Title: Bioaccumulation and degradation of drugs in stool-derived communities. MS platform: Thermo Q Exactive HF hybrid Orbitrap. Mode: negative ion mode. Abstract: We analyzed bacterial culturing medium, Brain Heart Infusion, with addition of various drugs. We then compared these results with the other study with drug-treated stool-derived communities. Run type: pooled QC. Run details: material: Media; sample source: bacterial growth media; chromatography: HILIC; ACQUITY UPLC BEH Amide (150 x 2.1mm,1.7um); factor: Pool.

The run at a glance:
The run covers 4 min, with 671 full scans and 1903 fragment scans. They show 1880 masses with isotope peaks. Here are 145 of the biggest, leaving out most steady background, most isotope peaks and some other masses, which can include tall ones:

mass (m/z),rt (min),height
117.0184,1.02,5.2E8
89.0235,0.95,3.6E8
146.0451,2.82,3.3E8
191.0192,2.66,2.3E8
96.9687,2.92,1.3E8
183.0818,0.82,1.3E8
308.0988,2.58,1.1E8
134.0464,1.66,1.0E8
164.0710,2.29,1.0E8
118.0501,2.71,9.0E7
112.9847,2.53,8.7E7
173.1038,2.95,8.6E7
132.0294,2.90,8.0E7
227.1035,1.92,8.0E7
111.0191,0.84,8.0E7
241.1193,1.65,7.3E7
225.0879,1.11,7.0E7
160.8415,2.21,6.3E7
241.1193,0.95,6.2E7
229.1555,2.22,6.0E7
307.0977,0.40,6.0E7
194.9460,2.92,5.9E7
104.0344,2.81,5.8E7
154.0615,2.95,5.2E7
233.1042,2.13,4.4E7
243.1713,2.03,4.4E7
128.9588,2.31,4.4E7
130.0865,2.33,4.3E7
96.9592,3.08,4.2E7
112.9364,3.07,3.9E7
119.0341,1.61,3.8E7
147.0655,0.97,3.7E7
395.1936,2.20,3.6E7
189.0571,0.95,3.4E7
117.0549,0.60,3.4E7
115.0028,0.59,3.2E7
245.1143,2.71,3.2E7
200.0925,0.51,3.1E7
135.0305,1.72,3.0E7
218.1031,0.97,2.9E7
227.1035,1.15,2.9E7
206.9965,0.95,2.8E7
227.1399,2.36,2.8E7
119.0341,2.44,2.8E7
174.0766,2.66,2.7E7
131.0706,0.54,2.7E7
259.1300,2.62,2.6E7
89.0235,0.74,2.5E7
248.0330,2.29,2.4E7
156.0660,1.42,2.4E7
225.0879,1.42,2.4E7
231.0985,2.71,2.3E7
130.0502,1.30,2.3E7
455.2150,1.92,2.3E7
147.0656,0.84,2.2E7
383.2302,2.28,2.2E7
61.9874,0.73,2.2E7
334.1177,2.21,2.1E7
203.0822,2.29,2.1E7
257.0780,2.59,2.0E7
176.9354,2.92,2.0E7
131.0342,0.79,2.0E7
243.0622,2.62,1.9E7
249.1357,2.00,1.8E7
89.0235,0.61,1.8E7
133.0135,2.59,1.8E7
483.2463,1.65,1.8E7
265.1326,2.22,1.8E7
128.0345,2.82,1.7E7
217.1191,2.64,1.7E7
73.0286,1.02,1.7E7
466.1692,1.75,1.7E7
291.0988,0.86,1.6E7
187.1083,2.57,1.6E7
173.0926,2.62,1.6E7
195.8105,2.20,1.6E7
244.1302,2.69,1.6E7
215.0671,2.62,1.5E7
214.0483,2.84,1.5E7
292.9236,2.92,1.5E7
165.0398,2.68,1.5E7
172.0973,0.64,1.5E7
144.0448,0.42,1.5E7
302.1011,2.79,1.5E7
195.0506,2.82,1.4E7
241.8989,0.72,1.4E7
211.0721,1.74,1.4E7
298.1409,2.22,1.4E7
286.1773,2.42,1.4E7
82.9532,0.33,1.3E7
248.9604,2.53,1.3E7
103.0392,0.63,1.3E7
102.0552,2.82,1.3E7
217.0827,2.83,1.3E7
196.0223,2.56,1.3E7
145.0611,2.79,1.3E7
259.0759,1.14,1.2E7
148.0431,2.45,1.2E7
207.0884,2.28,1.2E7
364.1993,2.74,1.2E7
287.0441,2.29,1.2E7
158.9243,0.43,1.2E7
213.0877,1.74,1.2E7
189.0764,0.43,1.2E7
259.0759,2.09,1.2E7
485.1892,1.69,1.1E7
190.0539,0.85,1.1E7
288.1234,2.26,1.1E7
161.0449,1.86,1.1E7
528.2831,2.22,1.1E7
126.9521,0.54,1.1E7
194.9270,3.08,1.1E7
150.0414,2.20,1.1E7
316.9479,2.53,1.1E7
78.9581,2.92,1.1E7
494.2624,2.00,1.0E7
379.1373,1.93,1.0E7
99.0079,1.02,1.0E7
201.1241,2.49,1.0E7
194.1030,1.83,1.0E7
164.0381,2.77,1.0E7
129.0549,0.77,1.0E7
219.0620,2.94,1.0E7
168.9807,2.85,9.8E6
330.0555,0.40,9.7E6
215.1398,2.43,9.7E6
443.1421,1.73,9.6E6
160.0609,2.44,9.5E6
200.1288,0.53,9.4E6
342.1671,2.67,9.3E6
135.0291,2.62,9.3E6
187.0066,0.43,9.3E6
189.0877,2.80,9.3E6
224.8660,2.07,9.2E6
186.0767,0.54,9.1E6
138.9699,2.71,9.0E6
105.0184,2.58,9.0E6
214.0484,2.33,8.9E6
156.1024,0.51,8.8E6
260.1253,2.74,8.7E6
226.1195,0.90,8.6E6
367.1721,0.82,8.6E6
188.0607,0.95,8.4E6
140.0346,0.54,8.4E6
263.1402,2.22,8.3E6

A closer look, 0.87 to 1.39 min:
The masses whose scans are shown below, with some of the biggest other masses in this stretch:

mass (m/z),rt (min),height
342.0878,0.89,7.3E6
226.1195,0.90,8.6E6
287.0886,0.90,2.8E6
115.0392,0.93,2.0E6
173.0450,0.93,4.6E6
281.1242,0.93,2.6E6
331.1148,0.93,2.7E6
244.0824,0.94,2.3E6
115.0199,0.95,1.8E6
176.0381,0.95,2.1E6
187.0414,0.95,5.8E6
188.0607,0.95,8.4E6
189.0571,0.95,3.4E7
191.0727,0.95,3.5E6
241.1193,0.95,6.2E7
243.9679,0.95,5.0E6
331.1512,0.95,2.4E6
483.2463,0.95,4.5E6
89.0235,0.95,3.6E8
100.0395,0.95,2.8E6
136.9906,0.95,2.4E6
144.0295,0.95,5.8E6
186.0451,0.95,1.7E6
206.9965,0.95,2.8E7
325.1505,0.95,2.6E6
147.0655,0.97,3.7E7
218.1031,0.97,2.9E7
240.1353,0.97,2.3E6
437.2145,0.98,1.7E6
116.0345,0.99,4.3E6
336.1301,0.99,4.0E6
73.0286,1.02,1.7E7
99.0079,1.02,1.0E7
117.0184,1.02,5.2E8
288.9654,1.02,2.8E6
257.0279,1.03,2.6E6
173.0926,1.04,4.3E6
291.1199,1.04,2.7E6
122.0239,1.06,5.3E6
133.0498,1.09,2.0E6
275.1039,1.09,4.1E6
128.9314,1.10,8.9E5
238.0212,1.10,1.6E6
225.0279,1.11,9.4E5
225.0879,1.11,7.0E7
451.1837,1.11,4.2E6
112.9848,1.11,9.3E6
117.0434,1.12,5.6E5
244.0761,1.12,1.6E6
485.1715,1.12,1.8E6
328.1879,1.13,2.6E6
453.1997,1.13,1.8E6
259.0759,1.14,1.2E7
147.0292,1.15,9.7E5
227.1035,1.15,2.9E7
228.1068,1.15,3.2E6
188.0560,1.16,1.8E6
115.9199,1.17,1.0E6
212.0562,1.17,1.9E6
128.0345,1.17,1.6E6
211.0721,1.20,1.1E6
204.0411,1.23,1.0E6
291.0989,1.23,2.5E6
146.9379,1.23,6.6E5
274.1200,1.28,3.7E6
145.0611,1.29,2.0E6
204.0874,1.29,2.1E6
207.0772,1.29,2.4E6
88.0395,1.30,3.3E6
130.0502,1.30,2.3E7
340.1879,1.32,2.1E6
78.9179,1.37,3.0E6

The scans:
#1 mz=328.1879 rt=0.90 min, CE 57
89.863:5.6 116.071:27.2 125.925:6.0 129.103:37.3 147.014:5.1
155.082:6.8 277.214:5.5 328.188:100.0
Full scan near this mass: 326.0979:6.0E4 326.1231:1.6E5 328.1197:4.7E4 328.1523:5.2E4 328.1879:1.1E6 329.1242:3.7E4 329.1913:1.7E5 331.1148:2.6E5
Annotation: Composition C15H26N3O5-; not identified further.
Assigned peaks: 328.188 C15H26N3O5- (precursor); 155.082 C7H11N2O2- (loss of C8H15NO3); 129.103 C6H13N2O- (loss of C9H13NO4); 116.071 C5H10NO2-

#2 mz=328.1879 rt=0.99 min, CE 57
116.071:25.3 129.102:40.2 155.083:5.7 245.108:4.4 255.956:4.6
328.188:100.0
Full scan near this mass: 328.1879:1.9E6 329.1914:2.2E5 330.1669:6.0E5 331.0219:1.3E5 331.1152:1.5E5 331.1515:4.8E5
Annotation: Composition C15H26N3O5-; not identified further.
Assigned peaks: 328.188 C15H26N3O5- (precursor); 155.083 C7H11N2O2- (loss of C8H15NO3); 129.102 C6H13N2O- (loss of C9H13NO4); 116.071 C5H10NO2-

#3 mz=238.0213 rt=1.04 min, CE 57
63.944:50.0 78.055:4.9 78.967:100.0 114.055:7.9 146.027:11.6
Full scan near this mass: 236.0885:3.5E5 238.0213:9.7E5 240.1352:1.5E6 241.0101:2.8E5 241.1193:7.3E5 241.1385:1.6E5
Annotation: Ion C7H12NO4S2-, likely [M-H]- of C7H13NO4S2; structure open.
Assigned peaks: 146.027 C5H8NO2S- (loss of C2H4O2S); 114.055 C5H8NO2- (loss of C2H4O2S2); 78.967 CH3S2- (loss of C6H9NO4); 78.055 C2H8NO2- (loss of C5H4O2S2)
Ranked candidates for C7H13NO4S2 [M-H]-: CSSCC(NC(=O)C(C)O)C(=O)O (in silico), p=8%; CSSCC(NC(C)C(=O)O)C(=O)O (in silico), p=7%; other, p=85%

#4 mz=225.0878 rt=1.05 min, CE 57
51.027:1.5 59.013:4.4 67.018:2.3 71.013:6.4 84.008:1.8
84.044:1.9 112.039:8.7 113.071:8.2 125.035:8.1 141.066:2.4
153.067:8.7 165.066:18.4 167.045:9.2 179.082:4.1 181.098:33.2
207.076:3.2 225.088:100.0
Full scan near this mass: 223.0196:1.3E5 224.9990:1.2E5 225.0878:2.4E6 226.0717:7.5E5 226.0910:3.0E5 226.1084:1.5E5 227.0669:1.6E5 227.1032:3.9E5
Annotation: Composition C10H13N2O4-; not identified further.
Assigned peaks: 225.088 C10H13N2O4- (precursor); 207.076 C10H11N2O3- (loss of H2O); 181.098 C9H13N2O2- (loss of CO2); 179.082 C9H11N2O2- (loss of CH2O2); 167.045 C7H7N2O3- (loss of C3H6O); 165.066 C8H9N2O2- (loss of C2H4O2); 153.067 C7H9N2O2- (loss of C3H4O2); 141.066 C6H9N2O2- (loss of C4H4O2); 125.035 C5H5N2O2- (loss of C5H8O2); 113.071 C5H9N2O- (loss of C5H4O3); 112.039 C5H6NO2- (loss of C5H7NO2); 84.044 C4H6NO- (loss of C6H7NO3); 84.008 C3H2NO2- (loss of C7H11NO2); 71.013 C3H3O2- (loss of C7H10N2O2); 67.018 C4H3O- (loss of C6H10N2O3); 59.013 C2H3O2- (loss of C8H10N2O2)

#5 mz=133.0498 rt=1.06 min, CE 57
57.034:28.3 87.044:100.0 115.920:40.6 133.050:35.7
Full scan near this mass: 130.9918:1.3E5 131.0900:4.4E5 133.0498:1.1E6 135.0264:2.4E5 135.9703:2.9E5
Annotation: Composition C5H9O4-; not identified further.
Assigned peaks: 133.050 C5H9O4- (precursor); 87.044 C4H7O2- (loss of CH2O2); 57.034 C3H5O- (loss of C2H4O3)

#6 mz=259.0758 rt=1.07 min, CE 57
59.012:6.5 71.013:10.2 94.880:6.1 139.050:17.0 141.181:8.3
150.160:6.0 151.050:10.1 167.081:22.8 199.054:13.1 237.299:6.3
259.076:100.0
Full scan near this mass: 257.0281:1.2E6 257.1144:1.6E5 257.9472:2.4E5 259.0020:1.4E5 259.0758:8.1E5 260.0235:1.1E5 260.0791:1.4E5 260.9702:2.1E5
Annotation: Composition C10H15N2O4S-; not identified further.
Assigned peaks: 259.076 C10H15N2O4S- (precursor); 199.054 C8H11N2O2S- (loss of C2H4O2); 167.081 C8H11N2O2- (loss of C2H4O2S); 151.050 C7H7N2O2- (loss of C3H8O2S); 139.050 C6H7N2O2- (loss of C4H8O2S); 71.013 C3H3O2- (loss of C7H12N2O2S); 59.012 C2H3O2-

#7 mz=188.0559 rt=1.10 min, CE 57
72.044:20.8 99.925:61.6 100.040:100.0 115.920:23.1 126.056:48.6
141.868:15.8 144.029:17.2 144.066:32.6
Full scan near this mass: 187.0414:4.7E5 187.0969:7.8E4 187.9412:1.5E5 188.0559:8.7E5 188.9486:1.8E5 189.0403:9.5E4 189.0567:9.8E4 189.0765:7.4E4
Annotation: Composition C7H10NO5-; not identified further.
Assigned peaks: 144.066 C6H10NO3- (loss of CO2); 144.029 C5H6NO4- (loss of C2H4O); 126.056 C6H8NO2- (loss of CH2O3); 100.040 C4H6NO2- (loss of C3H4O3); 72.044 C3H6NO- (loss of C4H4O4)

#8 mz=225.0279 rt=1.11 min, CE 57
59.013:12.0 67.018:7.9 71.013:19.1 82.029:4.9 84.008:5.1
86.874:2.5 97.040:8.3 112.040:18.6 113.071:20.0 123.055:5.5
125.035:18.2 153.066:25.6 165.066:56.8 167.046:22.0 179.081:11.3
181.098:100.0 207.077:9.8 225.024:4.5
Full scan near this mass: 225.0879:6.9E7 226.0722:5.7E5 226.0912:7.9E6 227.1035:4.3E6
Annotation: Formula: undetermined. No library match. The spectrum may be mixed.

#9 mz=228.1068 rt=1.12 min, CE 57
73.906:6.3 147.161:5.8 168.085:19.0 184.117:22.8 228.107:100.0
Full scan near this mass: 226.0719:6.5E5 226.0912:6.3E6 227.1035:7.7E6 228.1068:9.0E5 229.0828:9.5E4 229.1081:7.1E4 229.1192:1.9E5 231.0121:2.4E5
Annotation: Tentative composition C10H15N2O4-. The selected precursor is its M+1 isotope peak.

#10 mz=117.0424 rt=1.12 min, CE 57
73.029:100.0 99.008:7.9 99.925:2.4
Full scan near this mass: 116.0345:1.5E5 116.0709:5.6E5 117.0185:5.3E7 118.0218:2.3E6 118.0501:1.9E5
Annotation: Tentative composition C2H5N4O2-. A better scan would help confirm this. The spectrum may be mixed.
Ranked candidates for C2H6N4O2 [M-H]-: Biurea, NC(=O)NNC(N)=O, p=18%; other, p=82%

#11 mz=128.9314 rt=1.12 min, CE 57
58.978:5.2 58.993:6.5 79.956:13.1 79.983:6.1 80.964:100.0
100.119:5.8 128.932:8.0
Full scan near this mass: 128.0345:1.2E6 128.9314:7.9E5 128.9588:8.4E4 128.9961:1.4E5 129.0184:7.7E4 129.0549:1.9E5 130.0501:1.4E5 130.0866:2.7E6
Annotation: Reads as inorganic or metal-containing ion.

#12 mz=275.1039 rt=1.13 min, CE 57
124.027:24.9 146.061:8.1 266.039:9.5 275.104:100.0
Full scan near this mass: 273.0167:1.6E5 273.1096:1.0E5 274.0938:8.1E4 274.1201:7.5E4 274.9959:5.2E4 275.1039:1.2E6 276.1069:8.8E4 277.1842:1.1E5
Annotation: Ion C14H15N2O4-, likely [M-H]- of C14H16N2O4; structure open. A better scan would help confirm this.
Assigned peaks: 275.104 C14H15N2O4- (precursor); 146.061 C9H8NO- (loss of C5H7NO3); 124.027 C5H4N2O2-•
Ranked candidates for C14H16N2O4 [M-H]-: 3-(5-benzyl-3,6-dioxopiperazin-2-yl)propanoic acid, O=C(O)CCC1NC(=O)C(Cc2ccccc2)NC1=O, p=37%; 3-(4-benzyl-3,6-dioxopiperazin-2-yl)propanoic acid, O=C(O)CCC1NC(=O)CN(Cc2ccccc2)C1=O, p=4%; other, p=59%

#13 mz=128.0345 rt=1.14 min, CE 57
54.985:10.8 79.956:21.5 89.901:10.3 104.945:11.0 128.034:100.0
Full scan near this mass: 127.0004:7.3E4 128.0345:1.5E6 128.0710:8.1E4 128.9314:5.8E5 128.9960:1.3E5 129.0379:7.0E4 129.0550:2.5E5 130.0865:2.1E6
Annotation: Tentative composition C5H6NO3-.

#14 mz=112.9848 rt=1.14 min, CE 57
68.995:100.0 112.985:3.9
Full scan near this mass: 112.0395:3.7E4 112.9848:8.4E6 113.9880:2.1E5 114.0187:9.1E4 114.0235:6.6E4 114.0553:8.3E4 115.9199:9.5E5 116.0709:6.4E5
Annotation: Likely Trifluoroacetic acid, O=C(O)C(F)(F)F (C2HF3O2, [M-H]-). A better scan would help confirm this.
Assigned peaks: 112.985 C2F3O2- (precursor); 68.995 CF3- (loss of CO2)
Ranked candidates for C2HF3O2 [M-H]-: Trifluoroacetic acid, O=C(O)C(F)(F)F, p=76%; other, p=24%

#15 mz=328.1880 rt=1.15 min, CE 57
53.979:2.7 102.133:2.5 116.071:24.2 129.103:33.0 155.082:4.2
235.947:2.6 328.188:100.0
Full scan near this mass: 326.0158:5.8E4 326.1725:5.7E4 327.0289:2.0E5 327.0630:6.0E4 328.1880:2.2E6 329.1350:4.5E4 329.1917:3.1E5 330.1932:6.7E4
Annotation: Composition C15H26N3O5-; not identified further.
Assigned peaks: 328.188 C15H26N3O5- (precursor); 155.082 C7H11N2O2- (loss of C8H15NO3); 129.103 C6H13N2O- (loss of C9H13NO4); 116.071 C5H10NO2-

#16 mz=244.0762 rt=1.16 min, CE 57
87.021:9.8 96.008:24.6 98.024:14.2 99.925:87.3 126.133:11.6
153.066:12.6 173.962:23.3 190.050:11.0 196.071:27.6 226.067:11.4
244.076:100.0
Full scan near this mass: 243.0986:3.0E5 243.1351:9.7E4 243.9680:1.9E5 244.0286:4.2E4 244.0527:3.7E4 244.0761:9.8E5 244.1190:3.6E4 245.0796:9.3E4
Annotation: Ion C9H14N3O3S-, likely [M-H]- of C9H15N3O3S; structure open.

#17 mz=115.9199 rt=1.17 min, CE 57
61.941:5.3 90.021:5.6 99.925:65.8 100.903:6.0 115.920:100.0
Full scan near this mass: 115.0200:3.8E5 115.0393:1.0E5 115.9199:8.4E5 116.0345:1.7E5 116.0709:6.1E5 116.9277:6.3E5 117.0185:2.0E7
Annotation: Reads as inorganic or metal-containing ion.

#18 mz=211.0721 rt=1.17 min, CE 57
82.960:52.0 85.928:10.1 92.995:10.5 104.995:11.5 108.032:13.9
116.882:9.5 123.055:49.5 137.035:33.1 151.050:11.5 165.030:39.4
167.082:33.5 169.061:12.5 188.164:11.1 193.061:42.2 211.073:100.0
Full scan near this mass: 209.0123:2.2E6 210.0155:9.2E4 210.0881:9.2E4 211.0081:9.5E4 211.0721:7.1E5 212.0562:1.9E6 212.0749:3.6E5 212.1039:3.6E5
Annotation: Losses from the precursor: H2O to 193.061, C2H2O to 169.061, CO2 to 167.082, C2H6O to 165.030. Formula: undetermined. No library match.

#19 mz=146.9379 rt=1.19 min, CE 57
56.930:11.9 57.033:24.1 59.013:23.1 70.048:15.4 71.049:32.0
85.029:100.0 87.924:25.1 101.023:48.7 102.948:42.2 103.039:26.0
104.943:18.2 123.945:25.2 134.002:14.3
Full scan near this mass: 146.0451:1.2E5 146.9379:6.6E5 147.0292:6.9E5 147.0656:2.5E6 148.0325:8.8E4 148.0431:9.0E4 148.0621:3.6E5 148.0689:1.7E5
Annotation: Losses from the precursor: CO2 to 102.948. Formula: undetermined. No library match. The spectrum may be mixed.

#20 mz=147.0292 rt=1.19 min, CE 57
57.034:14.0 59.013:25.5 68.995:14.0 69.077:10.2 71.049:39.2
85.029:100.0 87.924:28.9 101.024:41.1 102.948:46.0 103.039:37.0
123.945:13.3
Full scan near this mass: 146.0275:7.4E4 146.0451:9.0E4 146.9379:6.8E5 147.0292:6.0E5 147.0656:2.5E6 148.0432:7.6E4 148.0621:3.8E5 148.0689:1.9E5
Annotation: Composition C5H7O5-; not identified further.
Assigned peaks: 103.039 C4H7O3- (loss of CO2); 101.024 C4H5O3- (loss of CH2O2); 85.029 C4H5O2- (loss of CH2O3); 59.013 C2H3O2- (loss of C3H4O3); 57.034 C3H5O- (loss of C2H2O4)

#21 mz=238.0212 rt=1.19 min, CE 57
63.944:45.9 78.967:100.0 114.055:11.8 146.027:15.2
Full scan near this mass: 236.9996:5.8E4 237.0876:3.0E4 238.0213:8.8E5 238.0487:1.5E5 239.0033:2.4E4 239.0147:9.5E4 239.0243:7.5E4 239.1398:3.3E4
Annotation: Ion C7H12NO4S2-, likely [M-H]- of C7H13NO4S2; structure open.
Assigned peaks: 146.027 C5H8NO2S- (loss of C2H4O2S); 114.055 C5H8NO2- (loss of C2H4O2S2); 78.967 CH3S2- (loss of C6H9NO4)
Ranked candidates for C7H13NO4S2 [M-H]-: CSSCC(NC(=O)C(C)O)C(=O)O (in silico), p=8%; CSSCC(NC(C)C(=O)O)C(=O)O (in silico), p=7%; other, p=85%

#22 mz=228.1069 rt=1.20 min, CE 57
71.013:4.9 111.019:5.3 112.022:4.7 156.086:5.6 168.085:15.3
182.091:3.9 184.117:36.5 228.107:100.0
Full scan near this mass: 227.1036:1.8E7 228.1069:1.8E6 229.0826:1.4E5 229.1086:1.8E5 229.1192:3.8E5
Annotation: Composition C10H15N2O4-; not identified further. The selected precursor is its M+1 isotope peak.

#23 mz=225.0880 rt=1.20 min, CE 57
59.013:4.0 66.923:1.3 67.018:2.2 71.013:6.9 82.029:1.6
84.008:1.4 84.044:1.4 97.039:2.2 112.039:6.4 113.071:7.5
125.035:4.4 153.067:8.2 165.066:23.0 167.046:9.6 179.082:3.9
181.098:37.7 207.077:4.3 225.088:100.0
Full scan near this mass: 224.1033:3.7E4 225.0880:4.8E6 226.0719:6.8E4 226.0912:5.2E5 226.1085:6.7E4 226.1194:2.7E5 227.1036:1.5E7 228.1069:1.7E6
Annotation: Composition C10H13N2O4-; not identified further.
Assigned peaks: 225.088 C10H13N2O4- (precursor); 207.077 C10H11N2O3- (loss of H2O); 181.098 C9H13N2O2- (loss of CO2); 179.082 C9H11N2O2- (loss of CH2O2); 167.046 C7H7N2O3- (loss of C3H6O); 165.066 C8H9N2O2- (loss of C2H4O2); 153.067 C7H9N2O2- (loss of C3H4O2); 125.035 C5H5N2O2- (loss of C5H8O2); 113.071 C5H9N2O- (loss of C5H4O3); 112.039 C5H6NO2- (loss of C5H7NO2); 97.039 C4H5N2O- (loss of C6H8O3); 82.029 C4H4NO- (loss of C6H9NO3); 71.013 C3H3O2- (loss of C7H10N2O2); 67.018 C4H3O- (loss of C6H10N2O3); 59.013 C2H3O2- (loss of C8H10N2O2)

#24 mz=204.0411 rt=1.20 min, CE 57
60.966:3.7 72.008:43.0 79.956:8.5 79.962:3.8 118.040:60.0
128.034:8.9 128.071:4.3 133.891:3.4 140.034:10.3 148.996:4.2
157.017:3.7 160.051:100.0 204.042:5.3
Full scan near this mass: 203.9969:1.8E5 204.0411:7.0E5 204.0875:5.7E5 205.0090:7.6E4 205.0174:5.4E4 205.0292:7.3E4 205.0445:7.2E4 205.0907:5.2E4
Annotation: Ion C9H6N3O3-, likely [M-H]- of C9H7N3O3; structure open. The spectrum may be mixed.
Assigned peaks: 204.042 C9H6N3O3- (precursor); 160.051 C8H6N3O- (loss of CO2); 118.040 C6H4N3- (loss of C3H2O3); 72.008 C2H2NO2- (loss of C7H4N2O)

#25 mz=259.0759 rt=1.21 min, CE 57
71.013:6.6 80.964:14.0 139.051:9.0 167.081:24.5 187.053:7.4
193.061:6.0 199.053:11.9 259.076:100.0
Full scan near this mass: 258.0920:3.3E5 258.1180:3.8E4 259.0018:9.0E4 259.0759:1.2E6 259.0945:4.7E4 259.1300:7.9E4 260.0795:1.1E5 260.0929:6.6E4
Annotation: Composition C10H15N2O4S-; not identified further. Likely class: Carboximidic acids and derivatives.
Assigned peaks: 259.076 C10H15N2O4S- (precursor); 199.053 C8H11N2O2S- (loss of C2H4O2); 193.061 C9H9N2O3-; 187.053 C7H11N2O2S- (loss of C3H4O2); 167.081 C8H11N2O2- (loss of C2H4O2S); 139.051 C6H7N2O2- (loss of C4H8O2S); 80.964 HO3S- (loss of C10H14N2O); 71.013 C3H3O2- (loss of C7H12N2O2S)

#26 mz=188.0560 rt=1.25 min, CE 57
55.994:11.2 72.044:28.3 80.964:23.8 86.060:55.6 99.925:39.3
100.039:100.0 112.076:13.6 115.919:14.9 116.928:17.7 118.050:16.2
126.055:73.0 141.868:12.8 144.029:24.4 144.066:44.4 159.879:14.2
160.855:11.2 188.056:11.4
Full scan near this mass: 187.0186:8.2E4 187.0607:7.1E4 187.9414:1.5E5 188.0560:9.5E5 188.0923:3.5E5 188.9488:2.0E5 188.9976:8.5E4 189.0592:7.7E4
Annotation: Composition C7H10NO5-; not identified further.
Assigned peaks: 188.056 C7H10NO5- (precursor); 144.066 C6H10NO3- (loss of CO2); 144.029 C5H6NO4- (loss of C2H4O); 126.055 C6H8NO2- (loss of CH2O3); 118.050 C4H8NO3- (loss of C3H2O2); 100.039 C4H6NO2- (loss of C3H4O3); 86.060 C4H8NO- (loss of C3H2O4); 72.044 C3H6NO- (loss of C4H4O4)

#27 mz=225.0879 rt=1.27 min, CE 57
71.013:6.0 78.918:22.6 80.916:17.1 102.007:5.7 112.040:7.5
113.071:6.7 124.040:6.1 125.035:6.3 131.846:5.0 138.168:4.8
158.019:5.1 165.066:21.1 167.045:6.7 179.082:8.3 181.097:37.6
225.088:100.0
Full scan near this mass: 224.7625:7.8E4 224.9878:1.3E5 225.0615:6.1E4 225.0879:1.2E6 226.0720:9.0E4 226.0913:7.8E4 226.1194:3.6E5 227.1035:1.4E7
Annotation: Composition C10H13N2O4-; not identified further. Likely class: Carboxylic acids and derivatives.
Assigned peaks: 225.088 C10H13N2O4- (precursor); 181.097 C9H13N2O2- (loss of CO2); 179.082 C9H11N2O2- (loss of CH2O2); 167.045 C7H7N2O3- (loss of C3H6O); 165.066 C8H9N2O2- (loss of C2H4O2); 125.035 C5H5N2O2- (loss of C5H8O2); 124.040 C6H6NO2- (loss of C4H7NO2); 113.071 C5H9N2O- (loss of C5H4O3); 112.040 C5H6NO2- (loss of C5H7NO2); 71.013 C3H3O2- (loss of C7H10N2O2)

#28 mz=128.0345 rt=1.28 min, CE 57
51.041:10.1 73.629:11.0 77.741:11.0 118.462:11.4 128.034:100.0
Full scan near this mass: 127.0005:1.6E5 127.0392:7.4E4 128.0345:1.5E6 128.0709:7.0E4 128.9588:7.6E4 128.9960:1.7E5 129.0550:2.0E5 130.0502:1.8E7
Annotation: Tentative composition C5H6NO3-. A better scan would help confirm this.

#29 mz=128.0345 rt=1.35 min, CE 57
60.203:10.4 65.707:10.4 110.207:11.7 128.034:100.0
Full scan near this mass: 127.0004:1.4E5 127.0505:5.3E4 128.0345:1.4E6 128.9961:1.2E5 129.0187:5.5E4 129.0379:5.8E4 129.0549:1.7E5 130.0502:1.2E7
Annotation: Tentative composition C5H6NO3-. A better scan would help confirm this.

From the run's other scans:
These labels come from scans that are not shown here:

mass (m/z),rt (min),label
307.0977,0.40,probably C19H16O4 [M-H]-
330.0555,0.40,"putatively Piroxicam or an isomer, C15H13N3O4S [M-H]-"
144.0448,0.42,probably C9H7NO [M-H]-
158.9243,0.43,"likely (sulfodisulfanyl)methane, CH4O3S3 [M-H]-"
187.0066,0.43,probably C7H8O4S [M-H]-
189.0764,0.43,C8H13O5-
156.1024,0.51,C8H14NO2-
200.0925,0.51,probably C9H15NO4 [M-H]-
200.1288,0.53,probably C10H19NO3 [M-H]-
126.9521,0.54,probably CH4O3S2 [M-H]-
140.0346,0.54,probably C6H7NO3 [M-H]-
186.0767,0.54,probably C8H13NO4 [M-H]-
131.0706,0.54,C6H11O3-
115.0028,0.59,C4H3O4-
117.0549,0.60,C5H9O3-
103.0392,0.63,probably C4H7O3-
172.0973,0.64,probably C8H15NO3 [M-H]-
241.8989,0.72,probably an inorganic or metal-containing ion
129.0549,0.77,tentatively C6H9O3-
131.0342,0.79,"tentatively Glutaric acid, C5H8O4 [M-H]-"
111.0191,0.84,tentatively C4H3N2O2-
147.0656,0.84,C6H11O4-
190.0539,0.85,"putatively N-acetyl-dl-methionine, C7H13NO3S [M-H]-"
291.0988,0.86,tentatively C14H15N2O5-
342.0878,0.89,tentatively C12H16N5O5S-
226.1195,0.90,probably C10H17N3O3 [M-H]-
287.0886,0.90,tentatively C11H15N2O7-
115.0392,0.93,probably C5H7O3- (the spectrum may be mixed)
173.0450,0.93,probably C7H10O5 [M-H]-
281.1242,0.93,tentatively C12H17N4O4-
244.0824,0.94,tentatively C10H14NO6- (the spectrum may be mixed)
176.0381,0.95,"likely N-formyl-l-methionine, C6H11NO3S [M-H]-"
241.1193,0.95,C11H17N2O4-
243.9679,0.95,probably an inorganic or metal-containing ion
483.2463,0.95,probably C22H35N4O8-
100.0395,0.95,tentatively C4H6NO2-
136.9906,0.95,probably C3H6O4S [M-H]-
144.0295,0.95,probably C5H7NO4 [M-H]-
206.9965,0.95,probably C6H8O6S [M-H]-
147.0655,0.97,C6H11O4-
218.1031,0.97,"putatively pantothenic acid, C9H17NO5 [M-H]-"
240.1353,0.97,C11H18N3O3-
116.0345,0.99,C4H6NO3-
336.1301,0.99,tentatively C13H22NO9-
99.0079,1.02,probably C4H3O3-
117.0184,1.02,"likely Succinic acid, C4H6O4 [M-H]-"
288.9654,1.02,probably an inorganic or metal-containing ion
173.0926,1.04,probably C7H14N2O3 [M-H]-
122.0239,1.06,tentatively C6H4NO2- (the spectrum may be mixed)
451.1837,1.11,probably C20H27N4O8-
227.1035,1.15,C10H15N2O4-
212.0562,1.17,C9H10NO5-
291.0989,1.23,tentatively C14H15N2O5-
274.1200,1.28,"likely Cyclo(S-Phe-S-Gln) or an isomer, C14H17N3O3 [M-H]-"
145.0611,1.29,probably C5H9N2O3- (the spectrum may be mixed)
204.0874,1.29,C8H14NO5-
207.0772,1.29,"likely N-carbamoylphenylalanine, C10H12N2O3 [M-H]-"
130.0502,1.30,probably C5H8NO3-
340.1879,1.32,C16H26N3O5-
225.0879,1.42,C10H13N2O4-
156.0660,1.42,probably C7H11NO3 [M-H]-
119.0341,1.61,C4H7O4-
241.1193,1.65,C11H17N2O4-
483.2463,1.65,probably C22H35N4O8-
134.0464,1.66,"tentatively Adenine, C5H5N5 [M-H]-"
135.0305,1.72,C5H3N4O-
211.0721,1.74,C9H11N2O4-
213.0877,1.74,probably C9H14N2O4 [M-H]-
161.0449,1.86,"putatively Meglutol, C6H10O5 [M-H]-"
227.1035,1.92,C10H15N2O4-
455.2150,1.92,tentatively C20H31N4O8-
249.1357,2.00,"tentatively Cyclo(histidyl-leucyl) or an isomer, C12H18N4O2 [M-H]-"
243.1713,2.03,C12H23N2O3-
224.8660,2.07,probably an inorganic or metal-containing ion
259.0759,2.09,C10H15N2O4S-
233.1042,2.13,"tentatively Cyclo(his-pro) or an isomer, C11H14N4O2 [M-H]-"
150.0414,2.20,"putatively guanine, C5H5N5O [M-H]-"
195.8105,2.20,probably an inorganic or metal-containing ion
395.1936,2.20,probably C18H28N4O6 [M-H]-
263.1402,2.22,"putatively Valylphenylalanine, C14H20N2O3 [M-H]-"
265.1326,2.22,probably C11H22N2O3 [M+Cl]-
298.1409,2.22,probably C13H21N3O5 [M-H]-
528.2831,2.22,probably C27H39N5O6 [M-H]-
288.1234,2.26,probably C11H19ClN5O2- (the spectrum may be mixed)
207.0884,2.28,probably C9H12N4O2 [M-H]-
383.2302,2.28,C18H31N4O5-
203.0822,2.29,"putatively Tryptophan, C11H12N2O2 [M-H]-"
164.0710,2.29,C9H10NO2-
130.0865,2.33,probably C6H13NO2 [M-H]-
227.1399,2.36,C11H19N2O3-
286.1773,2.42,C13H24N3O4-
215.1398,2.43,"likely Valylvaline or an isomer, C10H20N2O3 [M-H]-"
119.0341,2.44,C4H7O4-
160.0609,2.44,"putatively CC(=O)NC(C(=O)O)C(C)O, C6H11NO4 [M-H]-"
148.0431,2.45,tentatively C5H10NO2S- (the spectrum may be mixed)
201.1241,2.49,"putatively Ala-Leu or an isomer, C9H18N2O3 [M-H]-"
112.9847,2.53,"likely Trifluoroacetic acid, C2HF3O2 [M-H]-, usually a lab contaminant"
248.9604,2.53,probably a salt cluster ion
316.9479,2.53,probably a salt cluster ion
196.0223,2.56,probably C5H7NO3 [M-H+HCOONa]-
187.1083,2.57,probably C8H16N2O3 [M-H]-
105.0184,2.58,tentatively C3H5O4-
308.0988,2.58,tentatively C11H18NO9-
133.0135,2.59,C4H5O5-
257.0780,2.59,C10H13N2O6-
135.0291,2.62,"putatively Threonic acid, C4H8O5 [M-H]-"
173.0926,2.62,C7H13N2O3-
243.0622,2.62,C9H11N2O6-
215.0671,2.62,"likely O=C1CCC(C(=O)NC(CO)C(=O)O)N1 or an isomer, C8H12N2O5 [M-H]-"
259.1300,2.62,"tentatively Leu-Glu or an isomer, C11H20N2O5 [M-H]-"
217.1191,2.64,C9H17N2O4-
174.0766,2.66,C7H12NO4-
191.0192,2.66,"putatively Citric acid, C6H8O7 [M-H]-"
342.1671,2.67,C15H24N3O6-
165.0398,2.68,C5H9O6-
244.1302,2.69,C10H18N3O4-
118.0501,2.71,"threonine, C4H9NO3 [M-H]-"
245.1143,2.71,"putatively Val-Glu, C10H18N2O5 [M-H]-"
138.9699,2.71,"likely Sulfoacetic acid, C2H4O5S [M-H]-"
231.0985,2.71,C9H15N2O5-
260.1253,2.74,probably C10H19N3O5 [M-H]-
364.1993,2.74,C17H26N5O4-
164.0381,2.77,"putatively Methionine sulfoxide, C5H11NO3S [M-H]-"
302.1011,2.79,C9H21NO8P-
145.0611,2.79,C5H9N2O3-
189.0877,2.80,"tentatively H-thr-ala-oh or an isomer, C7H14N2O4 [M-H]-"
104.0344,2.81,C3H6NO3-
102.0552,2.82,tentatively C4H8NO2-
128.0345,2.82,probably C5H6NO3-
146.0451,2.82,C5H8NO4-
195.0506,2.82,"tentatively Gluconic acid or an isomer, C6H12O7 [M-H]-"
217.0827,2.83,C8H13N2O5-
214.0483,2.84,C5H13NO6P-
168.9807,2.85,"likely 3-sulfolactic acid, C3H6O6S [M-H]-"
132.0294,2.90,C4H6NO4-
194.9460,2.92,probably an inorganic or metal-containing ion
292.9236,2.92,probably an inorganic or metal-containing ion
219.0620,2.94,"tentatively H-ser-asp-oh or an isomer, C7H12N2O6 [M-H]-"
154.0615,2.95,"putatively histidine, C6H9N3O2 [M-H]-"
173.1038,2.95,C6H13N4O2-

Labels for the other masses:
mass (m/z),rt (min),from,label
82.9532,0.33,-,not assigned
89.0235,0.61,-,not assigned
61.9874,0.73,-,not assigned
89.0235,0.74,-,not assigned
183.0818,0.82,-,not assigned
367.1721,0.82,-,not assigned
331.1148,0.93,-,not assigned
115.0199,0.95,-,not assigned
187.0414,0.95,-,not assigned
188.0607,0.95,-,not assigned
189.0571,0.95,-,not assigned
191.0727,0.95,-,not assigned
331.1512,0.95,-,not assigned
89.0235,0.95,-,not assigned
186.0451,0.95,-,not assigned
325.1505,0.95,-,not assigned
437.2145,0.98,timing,probably [2M-H]- of the molecule that gives 218.1031 (putatively pantothenic acid)
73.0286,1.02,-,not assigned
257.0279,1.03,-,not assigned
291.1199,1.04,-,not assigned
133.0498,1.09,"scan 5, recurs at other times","C5H9O4- (perhaps background, or a peak's tail)"
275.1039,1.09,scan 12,probably C14H16N2O4 [M-H]-
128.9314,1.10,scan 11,probably an inorganic or metal-containing ion
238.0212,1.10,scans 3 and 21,probably C7H13NO4S2 [M-H]-
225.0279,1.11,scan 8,not assigned
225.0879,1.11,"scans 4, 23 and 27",C10H13N2O4-
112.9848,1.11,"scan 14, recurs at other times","likely Trifluoroacetic acid, C2HF3O2 [M-H]-, usually a lab contaminant (perhaps background, or a peak's tail)"
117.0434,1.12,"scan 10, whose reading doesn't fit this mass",not assigned
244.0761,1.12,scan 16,probably C9H15N3O3S [M-H]-
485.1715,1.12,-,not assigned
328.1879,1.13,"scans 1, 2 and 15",C15H26N3O5-
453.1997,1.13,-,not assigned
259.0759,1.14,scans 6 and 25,C10H15N2O4S-
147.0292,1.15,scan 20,C5H7O5-
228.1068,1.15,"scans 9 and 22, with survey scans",probably an isotope peak of 227.1035
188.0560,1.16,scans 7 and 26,C7H10NO5-
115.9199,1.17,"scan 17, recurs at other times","probably an inorganic or metal-containing ion (perhaps background, or a peak's tail)"
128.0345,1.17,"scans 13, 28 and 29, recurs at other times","tentatively C5H6NO3- (perhaps background, or a peak's tail)"
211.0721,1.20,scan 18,not assigned
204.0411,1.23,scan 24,probably C9H7N3O3 [M-H]- (the spectrum may be mixed)
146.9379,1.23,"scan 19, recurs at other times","not assigned (perhaps background, or a peak's tail)"
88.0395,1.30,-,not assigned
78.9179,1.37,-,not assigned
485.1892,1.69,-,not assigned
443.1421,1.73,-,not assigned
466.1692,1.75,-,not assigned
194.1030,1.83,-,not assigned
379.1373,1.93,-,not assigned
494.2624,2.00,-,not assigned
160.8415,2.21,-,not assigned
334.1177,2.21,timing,probably [M+Cl]- of the molecule that gives 298.1409 (C13H21N3O5)
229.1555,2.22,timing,probably [M-H]- of the molecule that gives 265.1326 (C11H22N2O3)
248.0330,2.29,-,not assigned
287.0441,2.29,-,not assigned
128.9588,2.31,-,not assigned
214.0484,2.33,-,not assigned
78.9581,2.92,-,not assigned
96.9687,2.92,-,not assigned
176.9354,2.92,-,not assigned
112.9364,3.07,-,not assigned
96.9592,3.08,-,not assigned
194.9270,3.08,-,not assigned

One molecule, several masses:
- At 0.97 min, 2 masses probably come from one molecule, putatively pantothenic acid (C9H17NO5): 218.1031 [M-H]- and 437.2145 [2M-H]-.
- At 2.22 min, 2 masses probably come from one molecule, C11H22N2O3: 265.1326 [M+Cl]- and 229.1555 [M-H]-.
- At 2.22 min, 2 masses probably come from one molecule, C13H21N3O5: 298.1409 [M-H]- and 334.1177 [M+Cl]-.